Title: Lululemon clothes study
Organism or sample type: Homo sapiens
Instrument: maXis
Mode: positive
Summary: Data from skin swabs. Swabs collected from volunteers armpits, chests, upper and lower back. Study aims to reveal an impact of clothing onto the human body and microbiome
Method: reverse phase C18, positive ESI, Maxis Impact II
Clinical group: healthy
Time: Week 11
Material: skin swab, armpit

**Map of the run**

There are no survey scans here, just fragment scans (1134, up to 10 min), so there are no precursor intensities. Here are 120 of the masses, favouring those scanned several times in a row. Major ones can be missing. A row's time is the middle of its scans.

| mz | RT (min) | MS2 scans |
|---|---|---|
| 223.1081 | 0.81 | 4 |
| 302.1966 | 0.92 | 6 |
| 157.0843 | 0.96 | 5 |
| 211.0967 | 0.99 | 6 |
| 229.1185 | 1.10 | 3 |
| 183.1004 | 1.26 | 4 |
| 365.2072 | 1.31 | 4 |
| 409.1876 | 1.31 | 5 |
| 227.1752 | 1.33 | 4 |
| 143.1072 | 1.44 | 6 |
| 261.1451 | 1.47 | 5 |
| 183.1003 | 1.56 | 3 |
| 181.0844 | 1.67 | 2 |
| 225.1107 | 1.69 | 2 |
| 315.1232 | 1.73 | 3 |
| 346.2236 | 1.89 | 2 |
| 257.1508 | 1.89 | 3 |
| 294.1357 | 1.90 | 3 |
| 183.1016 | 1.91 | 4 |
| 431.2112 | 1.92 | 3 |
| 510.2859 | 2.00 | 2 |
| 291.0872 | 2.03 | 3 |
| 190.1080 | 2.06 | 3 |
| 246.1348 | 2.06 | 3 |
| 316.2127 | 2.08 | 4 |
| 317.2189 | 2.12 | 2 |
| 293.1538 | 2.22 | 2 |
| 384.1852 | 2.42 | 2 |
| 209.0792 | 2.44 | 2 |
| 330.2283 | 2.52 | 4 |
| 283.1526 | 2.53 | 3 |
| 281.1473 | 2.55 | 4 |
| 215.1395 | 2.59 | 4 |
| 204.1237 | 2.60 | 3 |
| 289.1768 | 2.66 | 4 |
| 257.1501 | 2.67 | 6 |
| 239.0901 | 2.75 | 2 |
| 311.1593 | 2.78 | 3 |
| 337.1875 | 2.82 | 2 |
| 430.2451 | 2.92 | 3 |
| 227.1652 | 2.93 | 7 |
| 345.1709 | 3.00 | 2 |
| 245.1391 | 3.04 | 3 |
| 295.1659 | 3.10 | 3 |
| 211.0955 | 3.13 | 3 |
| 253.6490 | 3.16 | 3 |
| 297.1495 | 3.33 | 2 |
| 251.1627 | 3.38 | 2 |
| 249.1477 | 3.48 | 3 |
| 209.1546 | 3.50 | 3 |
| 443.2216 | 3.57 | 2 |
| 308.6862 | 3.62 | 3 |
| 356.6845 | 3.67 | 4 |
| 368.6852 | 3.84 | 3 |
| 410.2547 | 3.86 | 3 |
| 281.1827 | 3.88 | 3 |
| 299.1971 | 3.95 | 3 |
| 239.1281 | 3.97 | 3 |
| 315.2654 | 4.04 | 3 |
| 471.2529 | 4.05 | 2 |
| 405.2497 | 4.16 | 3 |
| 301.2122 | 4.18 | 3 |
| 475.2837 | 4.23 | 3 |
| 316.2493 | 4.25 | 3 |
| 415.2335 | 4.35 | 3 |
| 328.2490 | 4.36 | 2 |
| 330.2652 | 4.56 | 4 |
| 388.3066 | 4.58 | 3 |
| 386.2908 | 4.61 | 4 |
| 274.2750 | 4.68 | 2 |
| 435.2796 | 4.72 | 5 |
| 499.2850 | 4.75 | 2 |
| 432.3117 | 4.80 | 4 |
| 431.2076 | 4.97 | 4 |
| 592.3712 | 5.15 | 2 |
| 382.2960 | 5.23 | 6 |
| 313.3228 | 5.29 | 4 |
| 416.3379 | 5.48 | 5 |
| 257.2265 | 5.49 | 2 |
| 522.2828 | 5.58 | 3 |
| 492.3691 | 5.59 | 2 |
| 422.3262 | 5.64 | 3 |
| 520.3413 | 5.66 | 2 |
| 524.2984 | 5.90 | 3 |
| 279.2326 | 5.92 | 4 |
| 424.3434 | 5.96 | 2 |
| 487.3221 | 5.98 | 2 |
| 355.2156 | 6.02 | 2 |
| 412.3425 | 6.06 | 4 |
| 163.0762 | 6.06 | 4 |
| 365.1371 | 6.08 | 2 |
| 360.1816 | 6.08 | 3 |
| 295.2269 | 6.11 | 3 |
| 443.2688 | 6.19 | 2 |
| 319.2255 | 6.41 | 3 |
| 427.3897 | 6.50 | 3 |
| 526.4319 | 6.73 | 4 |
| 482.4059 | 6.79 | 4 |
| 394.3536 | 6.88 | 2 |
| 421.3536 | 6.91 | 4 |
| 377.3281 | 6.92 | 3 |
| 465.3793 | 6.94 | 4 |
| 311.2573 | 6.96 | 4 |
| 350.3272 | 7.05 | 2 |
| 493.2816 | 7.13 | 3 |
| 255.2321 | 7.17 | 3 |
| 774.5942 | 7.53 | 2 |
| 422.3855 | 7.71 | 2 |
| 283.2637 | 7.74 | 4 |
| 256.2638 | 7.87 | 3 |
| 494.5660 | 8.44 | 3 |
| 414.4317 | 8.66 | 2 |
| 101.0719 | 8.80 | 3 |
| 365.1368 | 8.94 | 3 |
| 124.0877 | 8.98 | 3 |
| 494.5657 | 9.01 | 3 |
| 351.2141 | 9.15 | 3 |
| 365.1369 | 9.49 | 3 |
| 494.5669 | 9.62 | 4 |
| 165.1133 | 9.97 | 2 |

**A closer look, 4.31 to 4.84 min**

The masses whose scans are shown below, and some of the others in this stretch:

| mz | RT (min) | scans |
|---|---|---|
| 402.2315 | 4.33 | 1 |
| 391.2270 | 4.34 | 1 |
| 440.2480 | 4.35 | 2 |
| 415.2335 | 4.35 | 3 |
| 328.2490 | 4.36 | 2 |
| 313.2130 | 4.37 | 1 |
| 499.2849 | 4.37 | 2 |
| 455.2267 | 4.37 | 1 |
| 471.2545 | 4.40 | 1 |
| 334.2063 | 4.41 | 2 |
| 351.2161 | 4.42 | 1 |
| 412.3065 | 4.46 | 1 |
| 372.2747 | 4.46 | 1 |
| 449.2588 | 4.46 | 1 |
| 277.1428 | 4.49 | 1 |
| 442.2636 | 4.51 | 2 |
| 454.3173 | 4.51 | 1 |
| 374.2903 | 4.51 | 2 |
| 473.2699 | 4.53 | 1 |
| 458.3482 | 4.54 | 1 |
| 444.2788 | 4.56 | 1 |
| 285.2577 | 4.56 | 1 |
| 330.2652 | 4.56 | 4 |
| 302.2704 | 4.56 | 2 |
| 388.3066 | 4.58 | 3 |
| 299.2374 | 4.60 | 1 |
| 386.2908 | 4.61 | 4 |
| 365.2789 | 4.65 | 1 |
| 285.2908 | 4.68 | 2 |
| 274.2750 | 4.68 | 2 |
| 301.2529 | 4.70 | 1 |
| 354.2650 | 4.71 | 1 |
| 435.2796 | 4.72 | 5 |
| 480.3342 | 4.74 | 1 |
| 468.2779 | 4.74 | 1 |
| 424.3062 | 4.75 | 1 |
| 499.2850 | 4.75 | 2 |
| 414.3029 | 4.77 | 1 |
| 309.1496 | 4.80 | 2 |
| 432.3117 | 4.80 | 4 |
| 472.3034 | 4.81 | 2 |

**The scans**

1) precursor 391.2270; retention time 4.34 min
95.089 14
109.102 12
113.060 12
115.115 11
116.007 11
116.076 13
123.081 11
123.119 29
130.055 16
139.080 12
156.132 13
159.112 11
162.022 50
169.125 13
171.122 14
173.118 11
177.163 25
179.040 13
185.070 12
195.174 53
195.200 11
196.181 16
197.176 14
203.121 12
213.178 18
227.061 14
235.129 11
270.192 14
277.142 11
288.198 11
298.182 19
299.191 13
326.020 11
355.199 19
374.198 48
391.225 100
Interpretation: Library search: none. Formula: undetermined. Neutral losses: NH3 to 374.198. Fragments with one fitting formula: 109.102 C8H13+.

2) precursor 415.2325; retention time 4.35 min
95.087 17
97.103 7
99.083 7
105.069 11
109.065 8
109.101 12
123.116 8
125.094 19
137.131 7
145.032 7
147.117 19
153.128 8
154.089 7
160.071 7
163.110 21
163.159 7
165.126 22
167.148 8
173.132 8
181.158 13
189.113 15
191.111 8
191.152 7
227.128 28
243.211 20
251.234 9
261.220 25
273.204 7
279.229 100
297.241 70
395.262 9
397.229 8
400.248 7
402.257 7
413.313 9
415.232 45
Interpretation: Tentative composition C21H35O8+. A better scan would help confirm this. Confidence 0.85.

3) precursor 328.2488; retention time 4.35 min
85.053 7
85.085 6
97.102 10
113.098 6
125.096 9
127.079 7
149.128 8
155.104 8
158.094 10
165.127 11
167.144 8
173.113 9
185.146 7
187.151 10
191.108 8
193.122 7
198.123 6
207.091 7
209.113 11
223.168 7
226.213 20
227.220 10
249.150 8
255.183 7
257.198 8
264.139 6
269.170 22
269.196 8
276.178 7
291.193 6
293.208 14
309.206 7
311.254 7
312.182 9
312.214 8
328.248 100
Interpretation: Ion formula C18H34NO4+; adduct and structure open. A better scan would help confirm this.

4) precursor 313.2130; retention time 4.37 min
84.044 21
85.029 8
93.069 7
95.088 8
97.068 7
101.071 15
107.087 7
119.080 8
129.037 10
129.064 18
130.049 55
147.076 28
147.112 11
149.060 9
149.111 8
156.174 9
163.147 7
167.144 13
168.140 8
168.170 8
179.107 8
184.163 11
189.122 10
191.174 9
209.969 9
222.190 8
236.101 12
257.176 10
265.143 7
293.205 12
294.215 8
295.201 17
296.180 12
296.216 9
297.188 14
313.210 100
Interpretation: Ion C16H29N2O4+, likely [M+H]+ of C16H28N2O4; structure open. Confidence 0.90.

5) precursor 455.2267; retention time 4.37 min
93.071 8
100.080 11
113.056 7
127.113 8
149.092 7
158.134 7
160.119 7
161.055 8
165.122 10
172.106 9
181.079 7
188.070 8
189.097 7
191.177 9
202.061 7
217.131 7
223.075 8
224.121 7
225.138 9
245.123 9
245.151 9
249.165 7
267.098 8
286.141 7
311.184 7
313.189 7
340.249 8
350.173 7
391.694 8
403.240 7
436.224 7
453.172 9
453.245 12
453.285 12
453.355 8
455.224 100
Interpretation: Tentative composition C21H36NaO9+. Another ion of the same compound would help confirm this.

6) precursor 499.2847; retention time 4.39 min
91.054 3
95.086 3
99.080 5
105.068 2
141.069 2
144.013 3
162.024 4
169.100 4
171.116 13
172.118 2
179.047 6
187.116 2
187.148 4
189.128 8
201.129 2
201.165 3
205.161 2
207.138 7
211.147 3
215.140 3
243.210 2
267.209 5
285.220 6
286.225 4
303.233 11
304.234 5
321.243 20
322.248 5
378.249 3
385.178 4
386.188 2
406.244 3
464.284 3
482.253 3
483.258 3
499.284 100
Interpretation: Ion C25H43N2O6S+, likely [M+H]+ of C25H42N2O6S; structure open. Confidence 0.81.
Ranked candidates for C25H42N2O6S [M+H]+: 0.13 Leukotriene D-3, CCCCCCCCC=CC=CC=CC(SCC(N)C(=O)NCC(=O)O)C(O)CCCC(=O)O; 0.07 CCCCCC(O)C(C=CCCC=CCC=CCCCC(=O)O)SCC(N)C(=O)NCC(=O)O (in silico); 0.80 none of these

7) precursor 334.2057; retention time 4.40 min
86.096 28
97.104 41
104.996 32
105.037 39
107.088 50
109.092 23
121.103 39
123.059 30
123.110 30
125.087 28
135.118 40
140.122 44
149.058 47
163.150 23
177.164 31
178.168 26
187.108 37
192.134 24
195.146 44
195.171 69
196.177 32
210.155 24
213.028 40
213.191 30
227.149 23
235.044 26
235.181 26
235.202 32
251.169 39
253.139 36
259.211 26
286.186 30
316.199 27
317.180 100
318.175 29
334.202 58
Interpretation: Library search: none. Formula: undetermined. Neutral losses: NH3 to 317.180. Fragments with one fitting formula: 163.150 C12H19+, 135.118 C10H15+, 86.096 C5H12N+. Possible markers: 86.096 (leucine or isoleucine immonium).

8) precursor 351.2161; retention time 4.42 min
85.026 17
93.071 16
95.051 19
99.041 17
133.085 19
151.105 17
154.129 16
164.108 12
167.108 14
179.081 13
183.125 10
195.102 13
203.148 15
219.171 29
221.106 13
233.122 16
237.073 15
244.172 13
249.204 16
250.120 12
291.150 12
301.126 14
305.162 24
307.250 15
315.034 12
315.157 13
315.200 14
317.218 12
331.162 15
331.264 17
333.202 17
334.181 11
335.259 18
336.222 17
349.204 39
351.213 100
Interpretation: Tentative composition C20H31O5+. Some main peaks are unassigned, so the spectrum may be mixed.

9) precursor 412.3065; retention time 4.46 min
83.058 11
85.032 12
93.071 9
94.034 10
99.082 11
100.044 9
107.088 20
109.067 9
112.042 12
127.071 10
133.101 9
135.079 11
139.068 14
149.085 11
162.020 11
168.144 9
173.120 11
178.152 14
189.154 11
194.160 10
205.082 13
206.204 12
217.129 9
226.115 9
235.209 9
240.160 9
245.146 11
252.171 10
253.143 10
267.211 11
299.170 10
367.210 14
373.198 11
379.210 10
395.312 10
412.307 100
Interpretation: Tentative composition C23H42NO5+.

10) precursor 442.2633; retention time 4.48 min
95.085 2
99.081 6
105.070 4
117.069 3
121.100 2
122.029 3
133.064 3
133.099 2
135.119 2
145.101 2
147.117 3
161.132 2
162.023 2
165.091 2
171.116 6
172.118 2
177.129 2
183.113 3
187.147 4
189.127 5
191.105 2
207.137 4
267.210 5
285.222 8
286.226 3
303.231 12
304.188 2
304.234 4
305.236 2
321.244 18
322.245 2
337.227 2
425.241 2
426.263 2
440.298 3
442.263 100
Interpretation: Ion C23H40NO5S+, likely [M+H]+ of C23H39NO5S; structure open. Confidence 0.83.

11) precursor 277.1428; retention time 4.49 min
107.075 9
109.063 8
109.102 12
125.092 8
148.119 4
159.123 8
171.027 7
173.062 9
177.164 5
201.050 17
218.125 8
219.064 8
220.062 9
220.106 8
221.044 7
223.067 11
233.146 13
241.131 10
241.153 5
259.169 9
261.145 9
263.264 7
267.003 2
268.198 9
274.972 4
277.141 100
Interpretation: Tentative composition C14H22NaO4+. Another ion of the same compound would help confirm this.

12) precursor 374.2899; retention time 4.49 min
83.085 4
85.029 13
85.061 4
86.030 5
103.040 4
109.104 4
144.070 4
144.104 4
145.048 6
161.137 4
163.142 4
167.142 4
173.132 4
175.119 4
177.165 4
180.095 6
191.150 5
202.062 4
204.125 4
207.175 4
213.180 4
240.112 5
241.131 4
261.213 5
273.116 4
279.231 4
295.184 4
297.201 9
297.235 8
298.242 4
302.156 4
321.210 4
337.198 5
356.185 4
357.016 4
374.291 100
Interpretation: Peaks explained: 173.132 C13H17+, 145.048 C6H9O4+, 103.040 C4H7O3+, 85.029 C4H5O2+. Level 3: CAR 13:0;O | C20H39NO5 | [M+H]+.

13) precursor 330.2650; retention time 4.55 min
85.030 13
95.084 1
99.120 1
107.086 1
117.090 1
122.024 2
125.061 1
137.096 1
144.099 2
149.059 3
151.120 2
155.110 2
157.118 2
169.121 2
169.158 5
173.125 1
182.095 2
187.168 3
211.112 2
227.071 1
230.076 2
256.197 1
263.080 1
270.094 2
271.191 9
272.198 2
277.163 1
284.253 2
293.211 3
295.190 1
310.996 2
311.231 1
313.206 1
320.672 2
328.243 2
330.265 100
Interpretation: Tentative composition C18H36NO4+. Confidence 0.58.

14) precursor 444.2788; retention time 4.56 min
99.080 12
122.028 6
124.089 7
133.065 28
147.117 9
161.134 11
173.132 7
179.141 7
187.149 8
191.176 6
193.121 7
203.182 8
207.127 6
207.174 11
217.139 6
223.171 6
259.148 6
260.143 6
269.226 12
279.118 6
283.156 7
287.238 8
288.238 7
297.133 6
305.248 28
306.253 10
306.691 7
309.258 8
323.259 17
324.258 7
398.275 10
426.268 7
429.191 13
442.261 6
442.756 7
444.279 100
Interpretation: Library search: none. Tentative formulas, best first: C23H42NO5S+, score 0.70. If right, neutral C23H41NO5S, [M+H]+. Neutral losses: H2O to 426.268, CH2O2 to 398.275.

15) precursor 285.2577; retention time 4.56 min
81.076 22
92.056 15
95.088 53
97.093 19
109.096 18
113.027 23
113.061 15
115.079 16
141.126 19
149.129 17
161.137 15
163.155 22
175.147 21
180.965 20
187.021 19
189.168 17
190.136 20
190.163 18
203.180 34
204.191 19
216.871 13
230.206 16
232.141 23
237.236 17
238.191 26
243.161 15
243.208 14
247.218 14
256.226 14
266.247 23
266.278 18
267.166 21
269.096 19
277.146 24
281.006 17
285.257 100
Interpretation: Tentative composition C21H33+. A better scan would help confirm this. Some main peaks are unassigned, so the spectrum may be mixed.

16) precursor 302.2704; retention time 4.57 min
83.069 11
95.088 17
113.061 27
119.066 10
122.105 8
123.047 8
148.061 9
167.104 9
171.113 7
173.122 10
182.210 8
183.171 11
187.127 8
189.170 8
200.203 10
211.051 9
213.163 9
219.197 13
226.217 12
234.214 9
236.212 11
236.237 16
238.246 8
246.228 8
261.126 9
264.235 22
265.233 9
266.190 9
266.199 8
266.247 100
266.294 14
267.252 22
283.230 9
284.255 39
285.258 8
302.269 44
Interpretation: Tentative composition C17H36NO3+. A better scan would help confirm this. Confidence 0.77.

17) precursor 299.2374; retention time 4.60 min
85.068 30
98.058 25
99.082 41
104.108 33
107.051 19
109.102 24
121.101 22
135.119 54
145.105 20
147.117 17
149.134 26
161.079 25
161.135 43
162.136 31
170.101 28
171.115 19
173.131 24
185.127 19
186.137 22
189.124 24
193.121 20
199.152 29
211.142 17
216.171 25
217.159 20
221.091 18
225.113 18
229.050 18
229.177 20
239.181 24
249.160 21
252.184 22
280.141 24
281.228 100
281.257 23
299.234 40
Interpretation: Ion formula C21H31O+; adduct and structure open. Some main peaks are unassigned, so the spectrum may be mixed.

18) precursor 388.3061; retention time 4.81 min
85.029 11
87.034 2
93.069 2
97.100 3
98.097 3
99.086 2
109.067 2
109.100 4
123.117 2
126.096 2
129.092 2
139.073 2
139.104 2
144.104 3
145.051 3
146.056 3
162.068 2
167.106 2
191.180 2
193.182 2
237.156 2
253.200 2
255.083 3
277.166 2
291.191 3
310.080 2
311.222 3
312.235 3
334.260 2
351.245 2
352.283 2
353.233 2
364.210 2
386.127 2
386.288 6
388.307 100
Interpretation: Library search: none. Tentative formulas, best first: C21H42NO5+, score 0.34. Neutral losses: 2 H2O to 352.283. Fragments with one fitting formula: 98.097 C6H12N+, 97.100 C7H13+, 85.029 C4H5O2+.

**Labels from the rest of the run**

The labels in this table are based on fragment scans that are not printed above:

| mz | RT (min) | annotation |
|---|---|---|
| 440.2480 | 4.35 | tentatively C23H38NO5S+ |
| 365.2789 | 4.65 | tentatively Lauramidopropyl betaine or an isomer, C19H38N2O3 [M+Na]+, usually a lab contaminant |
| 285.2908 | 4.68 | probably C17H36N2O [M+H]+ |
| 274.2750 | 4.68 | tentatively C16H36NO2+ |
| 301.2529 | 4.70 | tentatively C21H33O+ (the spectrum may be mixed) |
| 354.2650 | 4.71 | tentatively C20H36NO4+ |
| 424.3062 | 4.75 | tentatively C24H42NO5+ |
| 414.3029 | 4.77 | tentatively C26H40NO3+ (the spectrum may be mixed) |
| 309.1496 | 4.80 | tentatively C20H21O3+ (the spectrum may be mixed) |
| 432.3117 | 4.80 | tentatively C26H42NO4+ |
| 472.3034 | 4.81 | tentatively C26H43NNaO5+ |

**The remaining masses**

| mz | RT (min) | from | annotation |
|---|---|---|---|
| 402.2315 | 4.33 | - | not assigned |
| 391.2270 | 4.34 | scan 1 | not assigned |
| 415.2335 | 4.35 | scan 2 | tentatively C21H35O8+ |
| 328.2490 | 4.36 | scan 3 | probably C18H34NO4+ |
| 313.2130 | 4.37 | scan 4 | probably C16H28N2O4 [M+H]+ |
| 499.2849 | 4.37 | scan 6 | probably C25H42N2O6S [M+H]+ |
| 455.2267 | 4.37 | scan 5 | tentatively C21H36NaO9+ |
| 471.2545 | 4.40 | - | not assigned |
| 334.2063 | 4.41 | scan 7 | not assigned |
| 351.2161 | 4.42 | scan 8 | tentatively C20H31O5+ (the spectrum may be mixed) |
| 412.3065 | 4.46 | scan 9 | tentatively C23H42NO5+ |
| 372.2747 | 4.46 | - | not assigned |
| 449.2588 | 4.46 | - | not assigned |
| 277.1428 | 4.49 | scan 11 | tentatively C14H22NaO4+ |
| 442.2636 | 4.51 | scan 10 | probably C23H39NO5S [M+H]+ |
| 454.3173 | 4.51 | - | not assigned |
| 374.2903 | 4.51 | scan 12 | CAR 13:0;O, C20H39NO5 [M+H]+ |
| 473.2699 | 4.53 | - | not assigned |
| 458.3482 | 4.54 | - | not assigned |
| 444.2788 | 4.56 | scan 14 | not assigned |
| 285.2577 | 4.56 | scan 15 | tentatively C21H33+ (the spectrum may be mixed) |
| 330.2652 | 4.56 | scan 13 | tentatively C18H36NO4+ |
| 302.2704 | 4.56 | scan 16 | tentatively C17H36NO3+ |
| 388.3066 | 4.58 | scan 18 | not assigned |
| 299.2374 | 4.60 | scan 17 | probably C21H31O+ (the spectrum may be mixed) |
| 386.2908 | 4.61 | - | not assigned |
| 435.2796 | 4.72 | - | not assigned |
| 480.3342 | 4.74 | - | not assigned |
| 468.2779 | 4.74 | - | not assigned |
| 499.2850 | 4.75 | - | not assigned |